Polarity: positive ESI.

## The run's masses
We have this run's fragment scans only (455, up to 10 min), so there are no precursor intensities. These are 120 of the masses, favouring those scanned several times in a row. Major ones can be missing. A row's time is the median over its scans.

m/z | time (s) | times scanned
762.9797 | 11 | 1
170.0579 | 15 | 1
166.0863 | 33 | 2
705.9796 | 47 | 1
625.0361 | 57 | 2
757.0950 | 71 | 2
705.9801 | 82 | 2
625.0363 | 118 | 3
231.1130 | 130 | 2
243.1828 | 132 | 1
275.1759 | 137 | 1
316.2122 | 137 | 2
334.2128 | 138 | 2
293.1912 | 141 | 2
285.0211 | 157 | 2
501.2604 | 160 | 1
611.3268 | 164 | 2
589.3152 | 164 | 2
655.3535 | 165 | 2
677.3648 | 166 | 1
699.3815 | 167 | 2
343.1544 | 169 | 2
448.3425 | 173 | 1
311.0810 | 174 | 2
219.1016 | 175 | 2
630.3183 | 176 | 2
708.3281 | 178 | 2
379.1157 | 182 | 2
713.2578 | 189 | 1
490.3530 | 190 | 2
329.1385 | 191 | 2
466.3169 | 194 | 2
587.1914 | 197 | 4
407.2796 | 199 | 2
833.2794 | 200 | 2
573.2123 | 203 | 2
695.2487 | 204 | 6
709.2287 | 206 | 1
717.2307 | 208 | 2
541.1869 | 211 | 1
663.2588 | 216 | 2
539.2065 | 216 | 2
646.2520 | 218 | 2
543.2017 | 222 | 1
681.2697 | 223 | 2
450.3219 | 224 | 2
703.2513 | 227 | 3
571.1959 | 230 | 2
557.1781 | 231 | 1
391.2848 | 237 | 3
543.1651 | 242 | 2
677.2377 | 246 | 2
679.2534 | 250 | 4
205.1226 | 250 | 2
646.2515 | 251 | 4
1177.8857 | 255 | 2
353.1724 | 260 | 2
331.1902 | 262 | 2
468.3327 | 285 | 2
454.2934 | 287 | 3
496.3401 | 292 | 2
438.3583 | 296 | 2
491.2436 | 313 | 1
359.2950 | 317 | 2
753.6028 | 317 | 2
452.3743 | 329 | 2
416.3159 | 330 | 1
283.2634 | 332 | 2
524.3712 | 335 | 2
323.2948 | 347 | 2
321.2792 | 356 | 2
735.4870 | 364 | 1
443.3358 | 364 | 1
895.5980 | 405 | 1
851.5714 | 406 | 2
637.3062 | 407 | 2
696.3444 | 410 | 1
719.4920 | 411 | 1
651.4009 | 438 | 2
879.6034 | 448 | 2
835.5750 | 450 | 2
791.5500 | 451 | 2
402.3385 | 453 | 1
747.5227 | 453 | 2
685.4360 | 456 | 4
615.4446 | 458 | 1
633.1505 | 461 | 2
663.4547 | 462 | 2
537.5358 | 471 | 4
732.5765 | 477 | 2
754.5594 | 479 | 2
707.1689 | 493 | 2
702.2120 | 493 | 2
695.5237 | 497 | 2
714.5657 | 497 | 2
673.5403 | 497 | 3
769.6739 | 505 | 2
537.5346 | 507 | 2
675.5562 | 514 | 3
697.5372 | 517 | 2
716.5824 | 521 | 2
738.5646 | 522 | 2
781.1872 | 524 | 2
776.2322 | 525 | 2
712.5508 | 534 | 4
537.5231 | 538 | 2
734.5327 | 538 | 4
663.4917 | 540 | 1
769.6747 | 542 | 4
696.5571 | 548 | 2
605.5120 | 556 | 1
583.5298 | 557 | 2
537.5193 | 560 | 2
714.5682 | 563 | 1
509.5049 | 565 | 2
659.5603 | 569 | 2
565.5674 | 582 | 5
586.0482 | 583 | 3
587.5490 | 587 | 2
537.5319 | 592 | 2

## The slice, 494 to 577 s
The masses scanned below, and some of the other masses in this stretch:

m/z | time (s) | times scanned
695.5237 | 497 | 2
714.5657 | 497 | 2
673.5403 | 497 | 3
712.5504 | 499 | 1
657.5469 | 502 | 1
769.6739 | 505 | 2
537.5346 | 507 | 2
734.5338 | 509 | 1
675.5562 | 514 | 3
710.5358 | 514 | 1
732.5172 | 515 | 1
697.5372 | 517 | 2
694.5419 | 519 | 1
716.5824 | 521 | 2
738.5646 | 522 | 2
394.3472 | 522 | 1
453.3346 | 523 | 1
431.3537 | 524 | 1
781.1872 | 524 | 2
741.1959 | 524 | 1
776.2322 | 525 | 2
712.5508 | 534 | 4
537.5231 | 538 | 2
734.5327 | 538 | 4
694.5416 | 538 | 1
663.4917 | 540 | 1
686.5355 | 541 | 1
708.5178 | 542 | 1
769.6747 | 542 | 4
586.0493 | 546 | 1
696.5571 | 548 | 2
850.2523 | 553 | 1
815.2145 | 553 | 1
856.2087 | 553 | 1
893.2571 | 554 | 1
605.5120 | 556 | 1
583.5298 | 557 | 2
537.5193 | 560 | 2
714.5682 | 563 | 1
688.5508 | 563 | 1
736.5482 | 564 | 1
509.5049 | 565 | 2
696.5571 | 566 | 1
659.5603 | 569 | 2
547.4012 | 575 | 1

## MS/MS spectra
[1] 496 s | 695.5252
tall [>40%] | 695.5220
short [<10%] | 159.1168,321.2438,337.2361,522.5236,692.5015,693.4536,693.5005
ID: Tentative composition C42H72NaO6+. This scan alone may not settle the call.

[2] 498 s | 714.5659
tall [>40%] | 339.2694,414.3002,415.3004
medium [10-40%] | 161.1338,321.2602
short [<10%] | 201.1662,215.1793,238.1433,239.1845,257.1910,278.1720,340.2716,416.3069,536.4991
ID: C44H76NO6+; most likely C44H75NO6 as [M+H]+. No structure assigned. This scan alone may not settle the call. Estimated probability 0.76.
Assigned peaks: 215.1793 = C16H23+; 238.1433 = C13H20NO3+; 257.1910 = C18H25O+; 339.2694 = C24H35O+; 414.3002 = C26H40NO3+
Candidates for C44H75NO6 [M+H]+, with the chance of each: 0.11 CCCCCCC(O)CC=CCCCCCCCC(=O)OC1CCC2(C)C(CCC3C2CCC2(C)C(C(C)CCC(=O)NCC(=O)O)CCC32)C1 (in silico); 0.04 CCCCCCC(O)CC=CCCCCCCCC(=O)OC1CC2C(CCC3CCCCC32C)C2CCC(C(C)CCC(=O)NCC(=O)O)C12C (in silico); 0.85 something else

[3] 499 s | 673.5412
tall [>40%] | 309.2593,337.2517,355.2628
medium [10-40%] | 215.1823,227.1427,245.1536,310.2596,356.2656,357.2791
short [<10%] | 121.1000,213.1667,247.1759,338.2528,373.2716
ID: C42H73O6+; most likely C42H72O6 as [M+H]+. No structure assigned.

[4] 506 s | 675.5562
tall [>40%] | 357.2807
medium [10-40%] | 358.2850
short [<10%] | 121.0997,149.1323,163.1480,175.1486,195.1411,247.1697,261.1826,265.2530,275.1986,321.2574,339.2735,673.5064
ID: Tentative composition C42H75O6+. This scan alone may not settle the call.

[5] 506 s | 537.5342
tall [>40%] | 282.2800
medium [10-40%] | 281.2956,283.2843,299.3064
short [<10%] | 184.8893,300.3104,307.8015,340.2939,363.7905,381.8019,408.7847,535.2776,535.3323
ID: Tentative composition C34H69N2O2+. This scan alone may not settle the call. Estimated probability 0.63.
Assigned peaks: 281.2956 = C18H37N2+; 282.2800 = C18H36NO+; 299.3064 = C18H39N2O+
Candidates for C34H68N2O2 [M+H]+, with the chance of each: 0.38 N-[2-(hexadecanoylamino)ethyl]hexadecanamide, CCCCCCCCCCCCCCCC(=O)NCCNC(=O)CCCCCCCCCCCCCCC; 0.62 something else

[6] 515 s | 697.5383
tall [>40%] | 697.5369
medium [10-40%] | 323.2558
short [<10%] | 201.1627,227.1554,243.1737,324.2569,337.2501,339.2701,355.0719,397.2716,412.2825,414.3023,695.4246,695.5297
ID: C42H74NaO6+; most likely C42H74O6 as [M+Na]+. No structure assigned. Estimated probability 0.75. Likely class: Steroids and steroid derivatives. This scan alone may not settle the call.
Assigned peaks: 243.1737 = C17H23O+; 323.2558 = C18H36NaO3+; 337.2501 = C22H34NaO+; 397.2716 = C24H38NaO3+; 412.2825 = C23H40O6+•
Candidates for C42H74O6 [M+Na]+, with the chance of each: 0.10 CCCCCCC(O)CCCCCCCCCCC(=O)OC1CCC2(C)C(CCC3C2CC(O)C2(C)C(C(C)CCC(=O)O)CCC32)C1 (in silico); 0.03 CCCCCCC(O)CCCCCCCCCCC(=O)OC1CCC2(C)C(C1)CC(O)C1C2CCC2(C)C(C(C)CCC(=O)O)CCC12 (in silico); 0.87 something else

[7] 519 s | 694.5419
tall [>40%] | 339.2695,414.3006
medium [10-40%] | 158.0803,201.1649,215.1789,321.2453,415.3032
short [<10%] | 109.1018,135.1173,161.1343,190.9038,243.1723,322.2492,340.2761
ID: Tentatively CCCCCC=CCC=CCCCCCCCC(=O)OC1CCC2(C)C(CCC3C2CC(O)C2(C)C(C(C)CCC(=O)NCC(=O)O)CCC32)C1 or a related isomer (C44H73NO6, [M+H-H2O]+). Estimated probability 0.55.
Assigned peaks: 109.1018 = C8H13+; 135.1173 = C10H15+; 201.1649 = C15H21+; 215.1789 = C16H23+; 321.2453 = C23H31N+•; 414.3006 = C26H40NO3+

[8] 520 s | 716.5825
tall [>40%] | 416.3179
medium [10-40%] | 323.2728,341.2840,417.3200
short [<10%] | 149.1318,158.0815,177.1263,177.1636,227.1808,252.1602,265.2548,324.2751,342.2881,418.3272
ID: Ion formula C44H78NO6+; adduct and structure open.

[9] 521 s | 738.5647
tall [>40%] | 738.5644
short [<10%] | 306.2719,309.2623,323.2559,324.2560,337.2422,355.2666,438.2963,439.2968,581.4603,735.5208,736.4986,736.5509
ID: Tentative composition C44H77NNaO6+. This ion alone may not settle the call.

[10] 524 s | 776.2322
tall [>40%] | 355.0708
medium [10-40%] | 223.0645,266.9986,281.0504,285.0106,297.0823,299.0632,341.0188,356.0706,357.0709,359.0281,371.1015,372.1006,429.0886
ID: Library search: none. No confident formula.

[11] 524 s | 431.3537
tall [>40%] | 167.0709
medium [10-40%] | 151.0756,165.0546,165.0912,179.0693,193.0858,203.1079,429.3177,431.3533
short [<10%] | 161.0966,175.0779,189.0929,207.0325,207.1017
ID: Tentative composition C28H47O3+. Estimated probability 0.72.
Assigned peaks: 151.0756 = C9H11O2+; 161.0966 = C11H13O+; 165.0546 = C9H9O3+; 165.0912 = C10H13O2+; 167.0709 = C9H11O3+; 193.0858 = C11H13O3+; 207.1017 = C12H15O3+; 431.3533 = C28H47O3+ precursor
Candidates for C28H46O3 [M+H]+, with the chance of each: 0.11 CC1=C(C)C2=C(CCC(C)(CCCC(C)CCCC(C)CCCC(C)C)O2)C(=O)C1=O; 0.06 CC(=CCC1=C(O)C(C)=C(C)C(=O)C1=O)CCCC(C)CCCC(C)CCCC(C)C; 0.05 Cc1c(O)cc2c(c1C)OC(C)(CCCC(C)CCCC(C)CCCC(C)C)CC2=O; 0.03 Cc1c(O)cc2c(c1C=O)OC(C)(CCCC(C)CCCC(C)CCCC(C)C)CC2; 0.75 something else

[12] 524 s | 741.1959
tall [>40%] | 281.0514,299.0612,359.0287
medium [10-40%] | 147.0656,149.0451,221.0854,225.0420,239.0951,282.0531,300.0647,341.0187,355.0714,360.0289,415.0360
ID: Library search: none. No confident formula. Fragments with one fitting formula: 147.0656 C6H11O4+.

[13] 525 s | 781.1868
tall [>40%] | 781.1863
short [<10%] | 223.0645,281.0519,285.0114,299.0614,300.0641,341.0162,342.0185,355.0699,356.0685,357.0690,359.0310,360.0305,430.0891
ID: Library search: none. No confident formula.

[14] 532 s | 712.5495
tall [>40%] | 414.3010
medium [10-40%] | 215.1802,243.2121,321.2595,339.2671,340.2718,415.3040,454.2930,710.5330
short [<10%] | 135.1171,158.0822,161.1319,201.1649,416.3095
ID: Tentatively CCCCCC=CCC=CCCCCCCCC(=O)OC1CCC2(C)C(CCC3C2CC(O)C2(C)C(C(C)CCC(=O)NCC(=O)O)CCC32)C1 or a related isomer (C44H73NO6, [M+H]+).

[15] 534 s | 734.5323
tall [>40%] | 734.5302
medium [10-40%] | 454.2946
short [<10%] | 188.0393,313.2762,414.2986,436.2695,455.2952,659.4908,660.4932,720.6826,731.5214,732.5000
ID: Elutes with scan 14, and together they fit one molecule, C44H73NO6, as [M+H]+ there and [M+Na]+ here. So this ion is probably C44H73NNaO6+.
Assigned peaks: 414.2986 = C24H41NNaO3+; 436.2695 = C24H38NO6+; 454.2946 = C28H40NO4+; 734.5302 = C44H73NNaO6+ precursor
Candidates for C44H73NO6 [M+Na]+, with the chance of each: 0.39 CCCCCC=CCC=CCCCCCCCC(=O)OC1CCC2(C)C(CCC3C2CC(O)C2(C)C(C(C)CCC(=O)NCC(=O)O)CCC32)C1; 0.05 CCCCCC=CCC=CCCCCCCCC(=O)OC1CCC2(C)C(C1)CC(O)C1C2CCC2(C)C(C(C)CCC(=O)NCC(=O)O)CCC12 (in silico); 0.56 something else

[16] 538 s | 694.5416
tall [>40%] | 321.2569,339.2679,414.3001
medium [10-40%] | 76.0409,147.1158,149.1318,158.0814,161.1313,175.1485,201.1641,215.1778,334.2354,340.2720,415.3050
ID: Tentatively CCCCCC=CCC=CCCCCCCCC(=O)OC1CCC2(C)C(CCC3C2CC(O)C2(C)C(C(C)CCC(=O)NCC(=O)O)CCC32)C1 or a related isomer (C44H73NO6, [M+H-H2O]+). Estimated probability 0.55.
Assigned peaks: 149.1318 = C11H17+; 158.0814 = C7H12NO3+; 175.1485 = C13H19+; 201.1641 = C15H21+; 339.2679 = C24H35O+; 414.3001 = C26H40NO3+

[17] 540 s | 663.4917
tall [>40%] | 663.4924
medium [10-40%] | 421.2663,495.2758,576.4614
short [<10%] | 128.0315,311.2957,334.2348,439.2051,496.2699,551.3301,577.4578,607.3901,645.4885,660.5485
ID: C36H68N2NaO7+; most likely C36H68N2O7 as [M+Na]+. No structure assigned.

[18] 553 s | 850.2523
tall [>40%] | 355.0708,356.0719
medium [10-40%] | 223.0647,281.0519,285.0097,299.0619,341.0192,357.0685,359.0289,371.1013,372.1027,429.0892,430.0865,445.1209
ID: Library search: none. No confident formula.

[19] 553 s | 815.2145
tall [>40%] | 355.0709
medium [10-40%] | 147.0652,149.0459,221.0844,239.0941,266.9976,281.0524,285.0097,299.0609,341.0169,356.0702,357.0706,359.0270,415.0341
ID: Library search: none. No confident formula. Fragments with one fitting formula: 149.0459 C6H5N4O+, 147.0652 C6H11O4+.

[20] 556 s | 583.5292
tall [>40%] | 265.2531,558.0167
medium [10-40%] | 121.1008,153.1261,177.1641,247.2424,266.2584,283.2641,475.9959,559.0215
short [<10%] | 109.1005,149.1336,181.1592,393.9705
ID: Ion formula C36H71O5+; adduct and structure open. This scan alone may not settle the call.

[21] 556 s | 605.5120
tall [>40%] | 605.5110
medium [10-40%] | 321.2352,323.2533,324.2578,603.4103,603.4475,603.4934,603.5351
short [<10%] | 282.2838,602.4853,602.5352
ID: Ion formula C36H70NaO5+; adduct and structure open. This ion alone may not settle the call.

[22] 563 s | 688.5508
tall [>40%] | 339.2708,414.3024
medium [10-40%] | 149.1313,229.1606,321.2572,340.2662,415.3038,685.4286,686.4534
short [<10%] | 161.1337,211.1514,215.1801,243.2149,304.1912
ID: Tentative composition C42H74NO6+. This scan alone may not settle the call.

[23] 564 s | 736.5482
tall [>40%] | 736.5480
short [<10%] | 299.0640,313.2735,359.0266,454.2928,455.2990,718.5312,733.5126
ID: Tentative composition C44H75NNaO6+. This scan alone may not settle the call.

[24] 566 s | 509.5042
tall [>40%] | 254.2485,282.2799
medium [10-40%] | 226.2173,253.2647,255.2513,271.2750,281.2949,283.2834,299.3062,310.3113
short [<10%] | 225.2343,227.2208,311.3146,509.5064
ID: Tentatively N-[2-(tetradecanoylamino)ethyl]hexadecanamide, CCCCCCCCCCCCCCCC(=O)NCCNC(=O)CCCCCCCCCCCCC or a related isomer (C32H64N2O2, [M+H]+). Estimated probability 0.50. Likely class: Fatty Acyls.
Assigned peaks: 226.2173 = C14H28NO+; 253.2647 = C16H33N2+; 254.2485 = C16H32NO+; 271.2750 = C16H35N2O+; 281.2949 = C18H37N2+; 282.2799 = C18H36NO+; 299.3062 = C18H39N2O+; 310.3113 = C20H40NO+ (C12H25NO lost); 509.5064 = C32H65N2O2+ precursor

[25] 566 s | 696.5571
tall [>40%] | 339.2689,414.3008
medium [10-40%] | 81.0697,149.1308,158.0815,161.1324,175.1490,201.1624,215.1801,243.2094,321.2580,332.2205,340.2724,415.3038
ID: Tentative composition C44H74NO5+. Estimated probability 0.81.
Assigned peaks: 81.0697 = C6H9+; 158.0815 = C7H12NO3+; 161.1324 = C12H17+; 175.1490 = C13H19+; 215.1801 = C16H23+; 321.2580 = C24H33+; 339.2689 = C24H35O+; 414.3008 = C26H40NO3+

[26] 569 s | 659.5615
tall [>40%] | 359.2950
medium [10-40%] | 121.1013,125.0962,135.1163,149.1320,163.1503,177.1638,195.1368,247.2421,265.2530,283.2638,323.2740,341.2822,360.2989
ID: C42H75O5+; most likely C42H74O5 as [M+H]+. No structure assigned. Estimated probability 0.79.
Assigned peaks: 121.1013 = C9H13+; 125.0962 = C8H13O+; 135.1163 = C10H15+; 149.1320 = C11H17+; 177.1638 = C13H21+; 247.2421 = C18H31+; 265.2530 = C18H33O+; 283.2638 = C18H35O2+; 323.2740 = C24H35+; 359.2950 = C24H39O2+
Candidates for C42H74O5 [M+H]+, with the chance of each: 0.11 CCCCCCC(O)CCCCCCCCCCC(=O)OC1CCC2(C)C(CCC3C2CCC2(C)C(C(C)CCC(=O)O)CCC32)C1 (in silico); 0.08 CCCCCCC(O)CCCCCCCCCCC(=O)OC1CC2C(CCC3CCCCC32C)C2CCC(C(C)CCC(=O)O)C12C (in silico); 0.81 something else

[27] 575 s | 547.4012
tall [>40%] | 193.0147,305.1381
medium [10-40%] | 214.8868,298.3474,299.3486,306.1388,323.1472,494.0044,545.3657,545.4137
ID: Ion formula C33H55O6+; adduct and structure open. This scan alone may not settle the call.

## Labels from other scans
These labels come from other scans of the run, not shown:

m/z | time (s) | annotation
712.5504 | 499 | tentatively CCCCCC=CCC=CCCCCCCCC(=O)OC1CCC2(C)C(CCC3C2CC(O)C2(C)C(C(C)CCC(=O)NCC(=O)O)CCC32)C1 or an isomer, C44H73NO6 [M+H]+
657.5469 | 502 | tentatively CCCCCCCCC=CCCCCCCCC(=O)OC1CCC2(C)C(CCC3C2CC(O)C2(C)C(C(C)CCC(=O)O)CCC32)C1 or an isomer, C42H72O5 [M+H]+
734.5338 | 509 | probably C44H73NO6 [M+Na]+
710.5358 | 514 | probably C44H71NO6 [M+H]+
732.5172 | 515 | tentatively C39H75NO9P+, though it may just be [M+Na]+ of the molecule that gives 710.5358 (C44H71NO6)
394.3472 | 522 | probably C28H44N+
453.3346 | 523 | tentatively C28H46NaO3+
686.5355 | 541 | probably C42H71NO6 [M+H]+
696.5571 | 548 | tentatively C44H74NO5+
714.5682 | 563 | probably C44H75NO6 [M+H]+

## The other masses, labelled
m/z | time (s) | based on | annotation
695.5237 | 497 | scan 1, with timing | probably [M+Na]+ of the molecule that gives 673.5403 (C42H72O6)
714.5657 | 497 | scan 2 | probably C44H75NO6 [M+H]+
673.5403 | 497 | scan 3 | probably C42H72O6 [M+H]+
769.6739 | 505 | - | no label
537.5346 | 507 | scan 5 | tentatively C34H69N2O2+
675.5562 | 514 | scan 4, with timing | probably [M+H]+ of the molecule that gives 697.5372 (C42H74O6)
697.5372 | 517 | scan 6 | probably C42H74O6 [M+Na]+
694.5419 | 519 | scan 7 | tentatively CCCCCC=CCC=CCCCCCCCC(=O)OC1CCC2(C)C(CCC3C2CC(O)C2(C)C(C(C)CCC(=O)NCC(=O)O)CCC32)C1 or an isomer, C44H73NO6 [M+H-H2O]+
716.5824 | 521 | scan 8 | probably C44H78NO6+
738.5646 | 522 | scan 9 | tentatively C44H77NNaO6+
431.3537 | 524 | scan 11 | tentatively C28H47O3+
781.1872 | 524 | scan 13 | no label
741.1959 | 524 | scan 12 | no label
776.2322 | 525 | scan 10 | no label
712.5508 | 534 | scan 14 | tentatively CCCCCC=CCC=CCCCCCCCC(=O)OC1CCC2(C)C(CCC3C2CC(O)C2(C)C(C(C)CCC(=O)NCC(=O)O)CCC32)C1 or an isomer, C44H73NO6 [M+H]+
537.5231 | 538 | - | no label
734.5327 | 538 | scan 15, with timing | probably [M+Na]+ of the molecule that gives 712.5508 (C44H73NO6)
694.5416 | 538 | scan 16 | tentatively CCCCCC=CCC=CCCCCCCCC(=O)OC1CCC2(C)C(CCC3C2CC(O)C2(C)C(C(C)CCC(=O)NCC(=O)O)CCC32)C1 or an isomer, C44H73NO6 [M+H-H2O]+
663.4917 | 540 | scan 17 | probably C36H68N2O7 [M+Na]+
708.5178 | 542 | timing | probably [M+Na]+ of the molecule that gives 686.5355 (C42H71NO6)
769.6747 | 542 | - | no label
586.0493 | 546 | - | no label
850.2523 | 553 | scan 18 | no label
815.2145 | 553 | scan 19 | no label
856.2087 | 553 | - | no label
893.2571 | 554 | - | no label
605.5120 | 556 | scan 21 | probably C36H70NaO5+
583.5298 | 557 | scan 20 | probably C36H71O5+
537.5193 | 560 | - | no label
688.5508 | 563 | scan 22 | tentatively C42H74NO6+
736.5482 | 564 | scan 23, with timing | probably [M+Na]+ of the molecule that gives 714.5682 (C44H75NO6)
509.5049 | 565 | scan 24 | tentatively N-[2-(tetradecanoylamino)ethyl]hexadecanamide or an isomer, C32H64N2O2 [M+H]+, usually a lab contaminant
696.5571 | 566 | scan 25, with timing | probably [M+H-H2O]+ of the molecule that gives 714.5682 (C44H75NO6)
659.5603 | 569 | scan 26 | probably C42H74O5 [M+H]+
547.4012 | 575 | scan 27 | probably C33H55O6+

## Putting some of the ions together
- At 497 s, 2 masses probably come from one molecule, C42H72O6: 673.5403 [M+H]+ and 695.5237 [M+Na]+.
- At 517 s, 2 masses probably come from one molecule, C42H74O6: 697.5372 [M+Na]+ and 675.5562 [M+H]+.
- At 534 s, 2 masses probably come from one molecule, tentatively CCCCCC=CCC=CCCCCCCCC(=O)OC1CCC2(C)C(CCC3C2CC(O)C2(C)C(C(C)CCC(=O)NCC(=O)O)CCC32)C1 or an isomer (C44H73NO6): 712.5508 [M+H]+ and 734.5327 [M+Na]+.
- At 541 s, 2 masses probably come from one molecule, C42H71NO6: 686.5355 [M+H]+ and 708.5178 [M+Na]+.
- At 563 s, 3 masses probably come from one molecule, C44H75NO6: 714.5682 [M+H]+, 736.5482 [M+Na]+ and 696.5571 [M+H-H2O]+.